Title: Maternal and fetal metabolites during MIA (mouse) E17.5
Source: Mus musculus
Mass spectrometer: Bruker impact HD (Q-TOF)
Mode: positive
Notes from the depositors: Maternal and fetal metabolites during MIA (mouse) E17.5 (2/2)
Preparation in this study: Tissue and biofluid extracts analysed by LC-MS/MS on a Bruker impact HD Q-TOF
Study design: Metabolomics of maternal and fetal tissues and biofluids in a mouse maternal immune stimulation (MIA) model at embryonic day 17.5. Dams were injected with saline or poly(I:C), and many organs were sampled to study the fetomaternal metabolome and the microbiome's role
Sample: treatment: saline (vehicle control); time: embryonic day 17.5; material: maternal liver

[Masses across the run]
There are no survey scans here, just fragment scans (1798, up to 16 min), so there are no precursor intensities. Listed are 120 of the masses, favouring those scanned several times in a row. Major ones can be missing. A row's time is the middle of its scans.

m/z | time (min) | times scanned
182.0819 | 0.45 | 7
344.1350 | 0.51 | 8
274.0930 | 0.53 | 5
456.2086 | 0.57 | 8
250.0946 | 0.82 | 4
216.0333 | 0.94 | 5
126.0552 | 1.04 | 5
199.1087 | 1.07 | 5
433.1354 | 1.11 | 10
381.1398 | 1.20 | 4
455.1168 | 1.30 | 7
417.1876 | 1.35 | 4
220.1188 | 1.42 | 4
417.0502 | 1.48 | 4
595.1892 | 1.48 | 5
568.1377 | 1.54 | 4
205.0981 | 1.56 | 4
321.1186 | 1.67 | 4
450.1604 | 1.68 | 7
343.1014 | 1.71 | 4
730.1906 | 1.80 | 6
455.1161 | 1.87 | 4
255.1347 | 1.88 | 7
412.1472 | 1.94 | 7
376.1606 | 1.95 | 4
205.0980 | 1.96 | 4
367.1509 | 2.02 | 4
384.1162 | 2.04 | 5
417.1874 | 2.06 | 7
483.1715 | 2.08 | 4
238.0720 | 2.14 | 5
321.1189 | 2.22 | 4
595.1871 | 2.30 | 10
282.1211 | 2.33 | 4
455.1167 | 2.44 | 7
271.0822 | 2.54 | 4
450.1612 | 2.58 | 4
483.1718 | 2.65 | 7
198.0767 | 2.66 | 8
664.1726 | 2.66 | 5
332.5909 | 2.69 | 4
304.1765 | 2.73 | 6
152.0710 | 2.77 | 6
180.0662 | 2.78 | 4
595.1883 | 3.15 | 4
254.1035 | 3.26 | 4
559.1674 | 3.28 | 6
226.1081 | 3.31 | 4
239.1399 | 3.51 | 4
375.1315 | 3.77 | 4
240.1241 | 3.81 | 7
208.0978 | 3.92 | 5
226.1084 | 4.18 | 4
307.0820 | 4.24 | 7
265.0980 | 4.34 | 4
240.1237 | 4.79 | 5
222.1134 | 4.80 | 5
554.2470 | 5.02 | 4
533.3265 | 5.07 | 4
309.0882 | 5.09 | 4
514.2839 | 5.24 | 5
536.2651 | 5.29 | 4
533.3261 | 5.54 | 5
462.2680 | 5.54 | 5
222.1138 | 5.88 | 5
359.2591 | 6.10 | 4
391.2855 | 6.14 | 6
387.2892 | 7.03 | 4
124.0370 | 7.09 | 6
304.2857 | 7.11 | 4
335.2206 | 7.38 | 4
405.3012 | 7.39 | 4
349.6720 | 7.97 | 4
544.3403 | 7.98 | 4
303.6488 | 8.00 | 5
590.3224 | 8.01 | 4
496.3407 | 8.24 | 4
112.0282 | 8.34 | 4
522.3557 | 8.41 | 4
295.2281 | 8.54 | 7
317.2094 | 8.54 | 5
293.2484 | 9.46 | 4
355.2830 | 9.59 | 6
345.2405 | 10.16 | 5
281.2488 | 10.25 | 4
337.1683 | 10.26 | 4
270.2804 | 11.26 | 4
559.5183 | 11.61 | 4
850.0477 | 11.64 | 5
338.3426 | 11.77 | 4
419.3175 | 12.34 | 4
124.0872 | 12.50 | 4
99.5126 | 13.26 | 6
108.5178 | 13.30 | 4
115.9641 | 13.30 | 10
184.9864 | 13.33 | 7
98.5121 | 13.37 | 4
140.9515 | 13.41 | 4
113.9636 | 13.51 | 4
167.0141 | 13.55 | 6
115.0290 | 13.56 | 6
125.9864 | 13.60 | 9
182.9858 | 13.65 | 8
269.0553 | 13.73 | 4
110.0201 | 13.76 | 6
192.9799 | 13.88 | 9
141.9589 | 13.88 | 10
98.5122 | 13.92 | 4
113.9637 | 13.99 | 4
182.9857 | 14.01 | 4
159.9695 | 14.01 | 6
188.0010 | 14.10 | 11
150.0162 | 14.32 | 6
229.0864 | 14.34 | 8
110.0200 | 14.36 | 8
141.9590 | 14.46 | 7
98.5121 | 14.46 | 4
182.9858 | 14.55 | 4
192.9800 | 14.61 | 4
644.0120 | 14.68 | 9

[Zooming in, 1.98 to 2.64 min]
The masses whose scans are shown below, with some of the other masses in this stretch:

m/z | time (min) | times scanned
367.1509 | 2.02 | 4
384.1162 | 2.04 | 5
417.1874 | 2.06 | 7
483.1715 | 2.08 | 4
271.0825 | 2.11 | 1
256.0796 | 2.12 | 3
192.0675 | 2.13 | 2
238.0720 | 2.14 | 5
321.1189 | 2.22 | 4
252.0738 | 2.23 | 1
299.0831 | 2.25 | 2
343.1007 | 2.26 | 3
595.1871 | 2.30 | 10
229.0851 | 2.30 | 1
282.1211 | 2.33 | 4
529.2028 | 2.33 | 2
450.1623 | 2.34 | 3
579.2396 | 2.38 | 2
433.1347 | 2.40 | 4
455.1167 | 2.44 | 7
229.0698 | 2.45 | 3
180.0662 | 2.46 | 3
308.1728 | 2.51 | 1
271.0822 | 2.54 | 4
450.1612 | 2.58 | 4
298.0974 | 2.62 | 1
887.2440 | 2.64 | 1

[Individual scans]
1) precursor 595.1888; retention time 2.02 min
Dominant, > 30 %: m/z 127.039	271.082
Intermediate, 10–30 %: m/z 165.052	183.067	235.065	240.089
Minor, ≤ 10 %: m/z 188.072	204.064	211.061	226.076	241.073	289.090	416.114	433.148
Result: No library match. Formula: undetermined. Losses from the precursor: C12H20O10 to 271.082. Small ions: 127.039 C6H7O3+.

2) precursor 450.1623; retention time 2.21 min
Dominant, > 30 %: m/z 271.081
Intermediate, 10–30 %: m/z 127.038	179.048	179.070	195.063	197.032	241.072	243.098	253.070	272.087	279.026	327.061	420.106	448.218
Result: Ion formula probably C18H28NO12+. This scan alone may not settle the call.

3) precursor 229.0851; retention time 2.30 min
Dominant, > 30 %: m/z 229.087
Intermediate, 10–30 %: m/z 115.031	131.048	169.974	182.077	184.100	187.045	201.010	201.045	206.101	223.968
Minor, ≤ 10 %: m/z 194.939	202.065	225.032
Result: Ion formula probably C14H13O3+. The call may need more than this one scan.

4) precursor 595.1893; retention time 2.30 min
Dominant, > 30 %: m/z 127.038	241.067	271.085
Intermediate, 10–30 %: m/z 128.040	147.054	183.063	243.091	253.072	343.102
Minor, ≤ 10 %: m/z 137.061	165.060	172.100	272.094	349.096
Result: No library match. Formula: undetermined. Losses from the precursor: C12H20O10 to 271.085. Small ions: 137.061 C8H9O2+.

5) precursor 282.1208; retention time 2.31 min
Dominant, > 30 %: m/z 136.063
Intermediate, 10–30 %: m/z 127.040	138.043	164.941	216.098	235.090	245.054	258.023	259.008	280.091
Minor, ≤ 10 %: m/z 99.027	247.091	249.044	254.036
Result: Ion formula probably C11H16N5O4+. Confidence 0.68.
Peak formulas, by exact mass:
216.098 = C8H14N3O4+ (C3H2N2 lost)
138.043 = C6H6N2O2+•
136.063 = C5H6N5+

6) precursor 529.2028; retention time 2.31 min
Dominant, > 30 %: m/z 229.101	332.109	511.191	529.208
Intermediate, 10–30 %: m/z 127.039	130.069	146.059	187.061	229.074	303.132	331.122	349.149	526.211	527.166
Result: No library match. Ranked ion formulas (unconfirmed): C23H33N2O12+ 0.29. Losses from the precursor: H2O to 511.191.

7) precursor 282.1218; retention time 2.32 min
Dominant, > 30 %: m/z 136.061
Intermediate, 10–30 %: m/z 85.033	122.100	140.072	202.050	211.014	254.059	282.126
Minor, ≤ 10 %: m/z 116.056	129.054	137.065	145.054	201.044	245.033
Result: Ion formula probably C11H16N5O4+. This scan alone may not settle the call. Confidence 0.79.
Peak formulas, by exact mass:
136.061 = C4H10NO4+
129.054 = C6H9O3+

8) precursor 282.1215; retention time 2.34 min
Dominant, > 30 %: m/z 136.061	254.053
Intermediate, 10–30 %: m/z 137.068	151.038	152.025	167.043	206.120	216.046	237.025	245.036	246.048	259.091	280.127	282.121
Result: Ion formula probably C11H16N5O4+. This scan alone may not settle the call.

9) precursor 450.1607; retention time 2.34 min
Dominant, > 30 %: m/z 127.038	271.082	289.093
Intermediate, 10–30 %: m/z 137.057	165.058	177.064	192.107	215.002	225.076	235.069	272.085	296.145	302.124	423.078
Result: Ion formula probably C18H28NO12+. This scan alone may not settle the call.

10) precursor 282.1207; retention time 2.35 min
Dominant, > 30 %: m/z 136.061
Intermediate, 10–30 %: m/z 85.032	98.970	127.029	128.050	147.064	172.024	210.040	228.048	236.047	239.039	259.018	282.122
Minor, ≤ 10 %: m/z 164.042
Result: C11H16N5O4+; most likely C11H15N5O4 as [M+H]+. No structure assigned. Confidence 0.72.
Peak formulas, by exact mass:
282.122 = C11H16N5O4+ (precursor)
128.050 = C9H6N+

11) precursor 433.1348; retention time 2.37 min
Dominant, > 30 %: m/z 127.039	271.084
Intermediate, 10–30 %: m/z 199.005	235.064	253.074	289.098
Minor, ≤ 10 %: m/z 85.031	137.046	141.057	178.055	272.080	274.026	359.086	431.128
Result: C18H25O12+; most likely C18H24O12 as [M+H]+. No structure assigned.

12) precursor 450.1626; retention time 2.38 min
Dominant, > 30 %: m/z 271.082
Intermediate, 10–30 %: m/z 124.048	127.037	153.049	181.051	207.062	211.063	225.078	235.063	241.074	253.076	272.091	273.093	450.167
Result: Appears at about the same time as scan 11, and the two masses fit one molecule, C18H24O12, as [M+H]+ there and [M+NH4]+ here. The ion is then C18H28NO12+.
Peak formulas, by exact mass:
272.091 = C12H16O7+•
271.082 = C12H15O7+
241.074 = C14H11NO3+•
235.063 = C15H9NO2+•
225.078 = C14H11NO2+•
211.063 = C13H9NO2+•
181.051 = C9H9O4+

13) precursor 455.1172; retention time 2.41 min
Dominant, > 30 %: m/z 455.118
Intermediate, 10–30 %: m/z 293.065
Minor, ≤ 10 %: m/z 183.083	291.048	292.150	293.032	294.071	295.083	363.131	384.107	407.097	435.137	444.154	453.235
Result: Comes out with scan 11, and the two masses fit one molecule, C18H24O12, as [M+H]+ there and [M+Na]+ here. So this ion is probably C18H24NaO12+.
Peak formulas, by exact mass:
455.118 = C18H24NaO12+ (precursor)
407.097 = C17H20NaO10+ (CH4O2 lost)
363.131 = C15H23O10+ (C3HNaO2 lost)
295.083 = C14H15O7+
293.065 = C14H13O7+
291.048 = C12H12NaO7+
Candidates for C18H24O12 [M+Na]+, with the chance of each:
0.31 Griselinoside, COC(=O)C1=COC(OC2OC(CO)C(O)C(O)C2O)C2C(C(=O)OC)CC(=O)C12
0.06 Asperulosidic acid, CC(=O)OCC1=CC(O)C2C(C(=O)O)=COC(OC3OC(CO)C(O)C(O)C3O)C12
0.63 not listed

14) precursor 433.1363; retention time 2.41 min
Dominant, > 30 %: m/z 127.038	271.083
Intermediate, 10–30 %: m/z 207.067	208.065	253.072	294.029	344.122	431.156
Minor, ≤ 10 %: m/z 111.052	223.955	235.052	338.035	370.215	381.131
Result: Ion formula probably C18H25O12+. Confidence 0.61.
Peak formulas, by exact mass:
271.083 = C12H15O7+
253.072 = C12H13O6+
127.038 = C6H7O3+

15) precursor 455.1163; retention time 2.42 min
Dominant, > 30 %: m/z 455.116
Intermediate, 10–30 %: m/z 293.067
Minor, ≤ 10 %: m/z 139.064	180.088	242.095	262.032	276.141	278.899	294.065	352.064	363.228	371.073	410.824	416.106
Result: Appears at about the same time as scan 11, and the two masses fit one molecule, C18H24O12, as [M+H]+ there and [M+Na]+ here. The ion is then C18H24NaO12+.
Peak formulas, by exact mass:
455.116 = C18H24NaO12+ (precursor)
352.064 = C12H16O12+•
293.067 = C14H13O7+
Candidates for C18H24O12 [M+Na]+, with the chance of each:
0.23 Griselinoside, COC(=O)C1=COC(OC2OC(CO)C(O)C(O)C2O)C2C(C(=O)OC)CC(=O)C12
0.07 Asperulosidic acid, CC(=O)OCC1=CC(O)C2C(C(=O)O)=COC(OC3OC(CO)C(O)C(O)C3O)C12
0.70 not listed

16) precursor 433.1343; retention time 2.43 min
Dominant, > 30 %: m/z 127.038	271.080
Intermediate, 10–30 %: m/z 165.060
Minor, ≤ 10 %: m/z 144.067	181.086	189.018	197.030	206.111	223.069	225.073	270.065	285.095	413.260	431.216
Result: The ion is C18H25O12+. This scan alone may not settle the call.

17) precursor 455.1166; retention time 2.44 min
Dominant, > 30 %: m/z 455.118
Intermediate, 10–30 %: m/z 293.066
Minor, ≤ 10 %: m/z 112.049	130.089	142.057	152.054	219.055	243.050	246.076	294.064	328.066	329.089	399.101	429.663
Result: Comes out with scan 11, and together they fit one molecule, C18H24O12, as [M+H]+ there and [M+Na]+ here. So this ion is probably C18H24NaO12+.
Peak formulas, by exact mass:
455.118 = C18H24NaO12+ (precursor)
329.089 = C14H17O9+
293.066 = C14H13O7+
243.050 = C10H11O7+
Candidates for C18H24O12 [M+Na]+, with the chance of each:
0.23 Griselinoside, COC(=O)C1=COC(OC2OC(CO)C(O)C(O)C2O)C2C(C(=O)OC)CC(=O)C12
0.07 Asperulosidic acid, CC(=O)OCC1=CC(O)C2C(C(=O)O)=COC(OC3OC(CO)C(O)C(O)C3O)C12
0.70 not listed

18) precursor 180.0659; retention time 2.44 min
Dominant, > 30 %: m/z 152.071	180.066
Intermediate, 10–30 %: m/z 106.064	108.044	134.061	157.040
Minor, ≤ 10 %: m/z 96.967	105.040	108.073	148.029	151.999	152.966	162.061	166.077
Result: [M+H]+ of C9H9NO3; best candidate, uncertain: Hippuric acid, O=C(O)CNC(=O)c1ccccc1. Confidence 0.66. Likely class: Benzene and substituted derivatives. This scan alone may not settle the call.
Peak formulas, by exact mass:
180.066 = C9H10NO3+ (precursor)
152.071 = C8H10NO2+ (CO lost)
134.061 = C8H8NO+ (CH2O2 lost)
108.044 = C6H6NO+ (C3H4O2 lost)
Candidates for C9H9NO3 [M+H]+, with the chance of each:
0.66 Hippuric acid, O=C(O)CNC(=O)c1ccccc1
0.34 not listed

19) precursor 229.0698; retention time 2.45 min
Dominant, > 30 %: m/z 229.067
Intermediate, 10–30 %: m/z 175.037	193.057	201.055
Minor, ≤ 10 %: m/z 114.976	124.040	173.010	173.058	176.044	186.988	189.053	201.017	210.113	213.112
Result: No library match. Formula: undetermined. Losses from the precursor: 3 H2O to 175.037. Small ions: 124.040 C6H6NO2+.

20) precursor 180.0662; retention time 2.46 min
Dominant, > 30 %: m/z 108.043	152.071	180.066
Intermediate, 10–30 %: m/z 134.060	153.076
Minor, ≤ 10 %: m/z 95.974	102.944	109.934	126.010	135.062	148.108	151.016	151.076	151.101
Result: Likely Hippuric acid, O=C(O)CNC(=O)c1ccccc1 (C9H9NO3, [M+H]+). Confidence 0.85. Likely class: Benzene and substituted derivatives. This scan alone may not settle the call.
Peak formulas, by exact mass:
180.066 = C9H10NO3+ (precursor)
152.071 = C8H10NO2+ (CO lost)
134.060 = C8H8NO+ (CH2O2 lost)
Candidates for C9H9NO3 [M+H]+, with the chance of each:
0.85 Hippuric acid, O=C(O)CNC(=O)c1ccccc1
0.15 not listed

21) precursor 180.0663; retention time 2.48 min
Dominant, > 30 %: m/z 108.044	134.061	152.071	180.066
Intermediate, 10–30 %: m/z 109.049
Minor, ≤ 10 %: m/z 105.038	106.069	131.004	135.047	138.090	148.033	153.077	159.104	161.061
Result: Likely Hippuric acid, O=C(O)CNC(=O)c1ccccc1 (C9H9NO3, [M+H]+). Confidence 0.85. Likely class: Benzene and substituted derivatives. This scan alone may not settle the call.
Peak formulas, by exact mass:
180.066 = C9H10NO3+ (precursor)
152.071 = C8H10NO2+ (CO lost)
134.061 = C8H8NO+ (CH2O2 lost)
108.044 = C6H6NO+ (C3H4O2 lost)
Candidates for C9H9NO3 [M+H]+, with the chance of each:
0.85 Hippuric acid, O=C(O)CNC(=O)c1ccccc1
0.15 not listed

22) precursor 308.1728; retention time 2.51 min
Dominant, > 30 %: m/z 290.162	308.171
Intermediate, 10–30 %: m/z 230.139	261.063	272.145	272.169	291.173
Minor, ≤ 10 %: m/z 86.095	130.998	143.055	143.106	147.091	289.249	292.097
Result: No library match. Ranked ion formulas (unconfirmed): C14H22N5O3+ 0.23. Losses from the precursor: H2O to 290.162. Small ions: 147.091 C9H11N2+.

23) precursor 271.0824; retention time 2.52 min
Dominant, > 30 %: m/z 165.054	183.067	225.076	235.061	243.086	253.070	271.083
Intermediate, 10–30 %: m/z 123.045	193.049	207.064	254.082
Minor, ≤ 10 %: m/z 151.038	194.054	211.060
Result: The ion is C12H15O7+. Confidence 0.97.
Peak formulas, by exact mass:
271.083 = C12H15O7+ (precursor)
253.070 = C12H13O6+ (H2O lost)
243.086 = C11H15O6+ (CO lost)
235.061 = C12H11O5+ (2 H2O lost)
225.076 = C11H13O5+ (CH2O2 lost)
211.060 = C10H11O5+ (C2H4O2 lost)
193.049 = C10H9O4+ (C2H6O3 lost)
151.038 = C8H7O3+
123.045 = C7H7O2+

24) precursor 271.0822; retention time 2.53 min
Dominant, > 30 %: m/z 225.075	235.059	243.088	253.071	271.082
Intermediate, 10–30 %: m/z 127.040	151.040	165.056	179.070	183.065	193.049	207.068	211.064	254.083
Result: The ion is C12H15O7+. This scan alone may not settle the call.

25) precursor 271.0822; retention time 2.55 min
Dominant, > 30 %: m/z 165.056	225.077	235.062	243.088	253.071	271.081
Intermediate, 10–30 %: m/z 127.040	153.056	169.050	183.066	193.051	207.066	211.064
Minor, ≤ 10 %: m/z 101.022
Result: C12H15O7+; most likely C12H14O7 as [M+H]+. No structure assigned. Confidence 0.71.
Peak formulas, by exact mass:
271.081 = C12H15O7+ (precursor)
253.071 = C12H13O6+ (H2O lost)
243.088 = C11H15O6+ (CO lost)
225.077 = C11H13O5+ (CH2O2 lost)
207.066 = C11H11O4+ (CH2O2 + H2O lost)
193.051 = C10H9O4+ (C2H6O3 lost)
183.066 = C9H11O4+ (C3H4O3 lost)
169.050 = C8H9O4+
153.056 = C8H9O3+

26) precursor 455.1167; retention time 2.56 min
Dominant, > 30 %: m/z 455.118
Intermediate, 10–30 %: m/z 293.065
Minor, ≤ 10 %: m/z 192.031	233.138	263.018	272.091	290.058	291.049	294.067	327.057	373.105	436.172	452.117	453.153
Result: Elutes with scan 11, and the two masses fit one molecule, C18H24O12, as [M+H]+ there and [M+Na]+ here. So this ion is probably C18H24NaO12+.
Peak formulas, by exact mass:
455.118 = C18H24NaO12+ (precursor)
327.057 = C10H15O12+
293.065 = C12H14NaO7+
Candidates for C18H24O12 [M+Na]+, with the chance of each:
0.21 Griselinoside, COC(=O)C1=COC(OC2OC(CO)C(O)C(O)C2O)C2C(C(=O)OC)CC(=O)C12
0.07 Asperulosidic acid, CC(=O)OCC1=CC(O)C2C(C(=O)O)=COC(OC3OC(CO)C(O)C(O)C3O)C12
0.72 not listed

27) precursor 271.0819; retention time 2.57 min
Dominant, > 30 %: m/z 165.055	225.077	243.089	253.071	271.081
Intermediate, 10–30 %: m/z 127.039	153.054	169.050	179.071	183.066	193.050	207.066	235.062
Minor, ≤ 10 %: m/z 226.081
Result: The ion is C12H15O7+. Confidence 0.98.
Peak formulas, by exact mass:
271.081 = C12H15O7+ (precursor)
253.071 = C12H13O6+ (H2O lost)
235.062 = C12H11O5+ (2 H2O lost)
225.077 = C11H13O5+ (CH2O2 lost)
207.066 = C11H11O4+ (CH2O2 + H2O lost)
193.050 = C10H9O4+ (C2H6O3 lost)
183.066 = C9H11O4+ (C3H4O3 lost)
179.071 = C10H11O3+ (C2H4O4 lost)
169.050 = C8H9O4+
165.055 = C9H9O3+
153.054 = C8H9O3+
127.039 = C6H7O3+

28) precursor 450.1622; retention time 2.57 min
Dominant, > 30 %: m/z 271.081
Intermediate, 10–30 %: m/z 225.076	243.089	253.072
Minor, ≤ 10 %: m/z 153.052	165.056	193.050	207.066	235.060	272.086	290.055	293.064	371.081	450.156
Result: C18H28NO12+; most likely C18H24O12 as [M+NH4]+. No structure assigned. Confidence 0.95.
Peak formulas, by exact mass:
450.156 = C18H28NO12+ (precursor)
271.081 = C12H15O7+
253.072 = C12H13O6+
243.089 = C14H13NO3+•
235.060 = C12H11O5+
225.076 = C11H13O5+
207.066 = C11H11O4+
193.050 = C10H9O4+
165.056 = C9H9O3+

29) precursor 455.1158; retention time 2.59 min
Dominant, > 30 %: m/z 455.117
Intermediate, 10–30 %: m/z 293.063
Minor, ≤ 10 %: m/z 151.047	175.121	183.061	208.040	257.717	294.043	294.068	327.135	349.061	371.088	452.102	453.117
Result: This mass peaks at the same time as that of scan 11, and together they fit one molecule, C18H24O12, as [M+H]+ there and [M+Na]+ here. That would make the ion C18H24NaO12+.
Peak formulas, by exact mass:
455.117 = C18H24NaO12+ (precursor)
293.063 = C12H14NaO7+
Candidates for C18H24O12 [M+Na]+, with the chance of each:
0.20 Griselinoside, COC(=O)C1=COC(OC2OC(CO)C(O)C(O)C2O)C2C(C(=O)OC)CC(=O)C12
0.05 Asperulosidic acid, CC(=O)OCC1=CC(O)C2C(C(=O)O)=COC(OC3OC(CO)C(O)C(O)C3O)C12
0.04 CC(=O)OCC1OC2C(OC(C)=O)C(OC(C)=O)OC2C(OC(C)=O)C1OC(C)=O
0.71 not listed

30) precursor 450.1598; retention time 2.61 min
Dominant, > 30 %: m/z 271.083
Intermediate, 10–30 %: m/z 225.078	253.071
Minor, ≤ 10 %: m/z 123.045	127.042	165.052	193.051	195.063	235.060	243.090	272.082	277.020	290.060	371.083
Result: The ion is C18H28NO12+. Confidence 0.99.
Peak formulas, by exact mass:
277.020 = C9H9O10+
271.083 = C15H13NO4+•
253.071 = C12H13O6+
235.060 = C12H11O5+
225.078 = C14H11NO2+•
193.051 = C10H9O4+
123.045 = C7H7O2+

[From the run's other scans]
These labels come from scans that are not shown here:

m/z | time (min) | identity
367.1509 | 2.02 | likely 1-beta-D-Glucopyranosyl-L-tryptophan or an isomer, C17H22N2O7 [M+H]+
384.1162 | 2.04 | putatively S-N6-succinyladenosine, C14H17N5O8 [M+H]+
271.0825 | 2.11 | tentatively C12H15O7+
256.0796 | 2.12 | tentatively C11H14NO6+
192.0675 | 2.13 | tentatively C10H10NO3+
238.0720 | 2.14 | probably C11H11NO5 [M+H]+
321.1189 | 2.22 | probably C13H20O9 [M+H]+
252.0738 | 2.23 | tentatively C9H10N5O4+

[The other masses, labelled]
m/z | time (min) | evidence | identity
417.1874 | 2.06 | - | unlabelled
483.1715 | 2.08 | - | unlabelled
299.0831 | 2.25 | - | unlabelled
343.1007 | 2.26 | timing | probably [M+Na]+ of the molecule that gives 321.1189 (C13H20O9)
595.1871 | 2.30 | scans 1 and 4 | unlabelled
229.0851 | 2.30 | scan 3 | tentatively C14H13O3+
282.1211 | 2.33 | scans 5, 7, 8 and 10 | probably C11H15N5O4 [M+H]+
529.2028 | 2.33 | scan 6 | unlabelled
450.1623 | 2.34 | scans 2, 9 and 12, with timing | probably [M+NH4]+ of the molecule that gives 433.1347 (C18H24O12)
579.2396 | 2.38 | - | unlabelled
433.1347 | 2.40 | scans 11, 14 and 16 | probably C18H24O12 [M+H]+
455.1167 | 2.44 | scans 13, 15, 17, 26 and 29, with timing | probably [M+Na]+ of the molecule that gives 433.1347 (C18H24O12)
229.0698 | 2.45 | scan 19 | unlabelled
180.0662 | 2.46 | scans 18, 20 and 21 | likely Hippuric acid, C9H9NO3 [M+H]+
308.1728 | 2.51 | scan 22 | unlabelled
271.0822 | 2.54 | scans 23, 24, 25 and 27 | probably C12H14O7 [M+H]+
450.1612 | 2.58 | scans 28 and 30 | probably C18H24O12 [M+NH4]+
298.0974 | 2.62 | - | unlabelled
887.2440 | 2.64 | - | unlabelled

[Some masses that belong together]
- At 2.22 min, 2 masses probably come from one molecule, C13H20O9: 321.1189 [M+H]+ and 343.1007 [M+Na]+.
- At 2.40 min, 3 masses probably come from one molecule, C18H24O12: 433.1347 [M+H]+, 455.1167 [M+Na]+ and 450.1623 [M+NH4]+.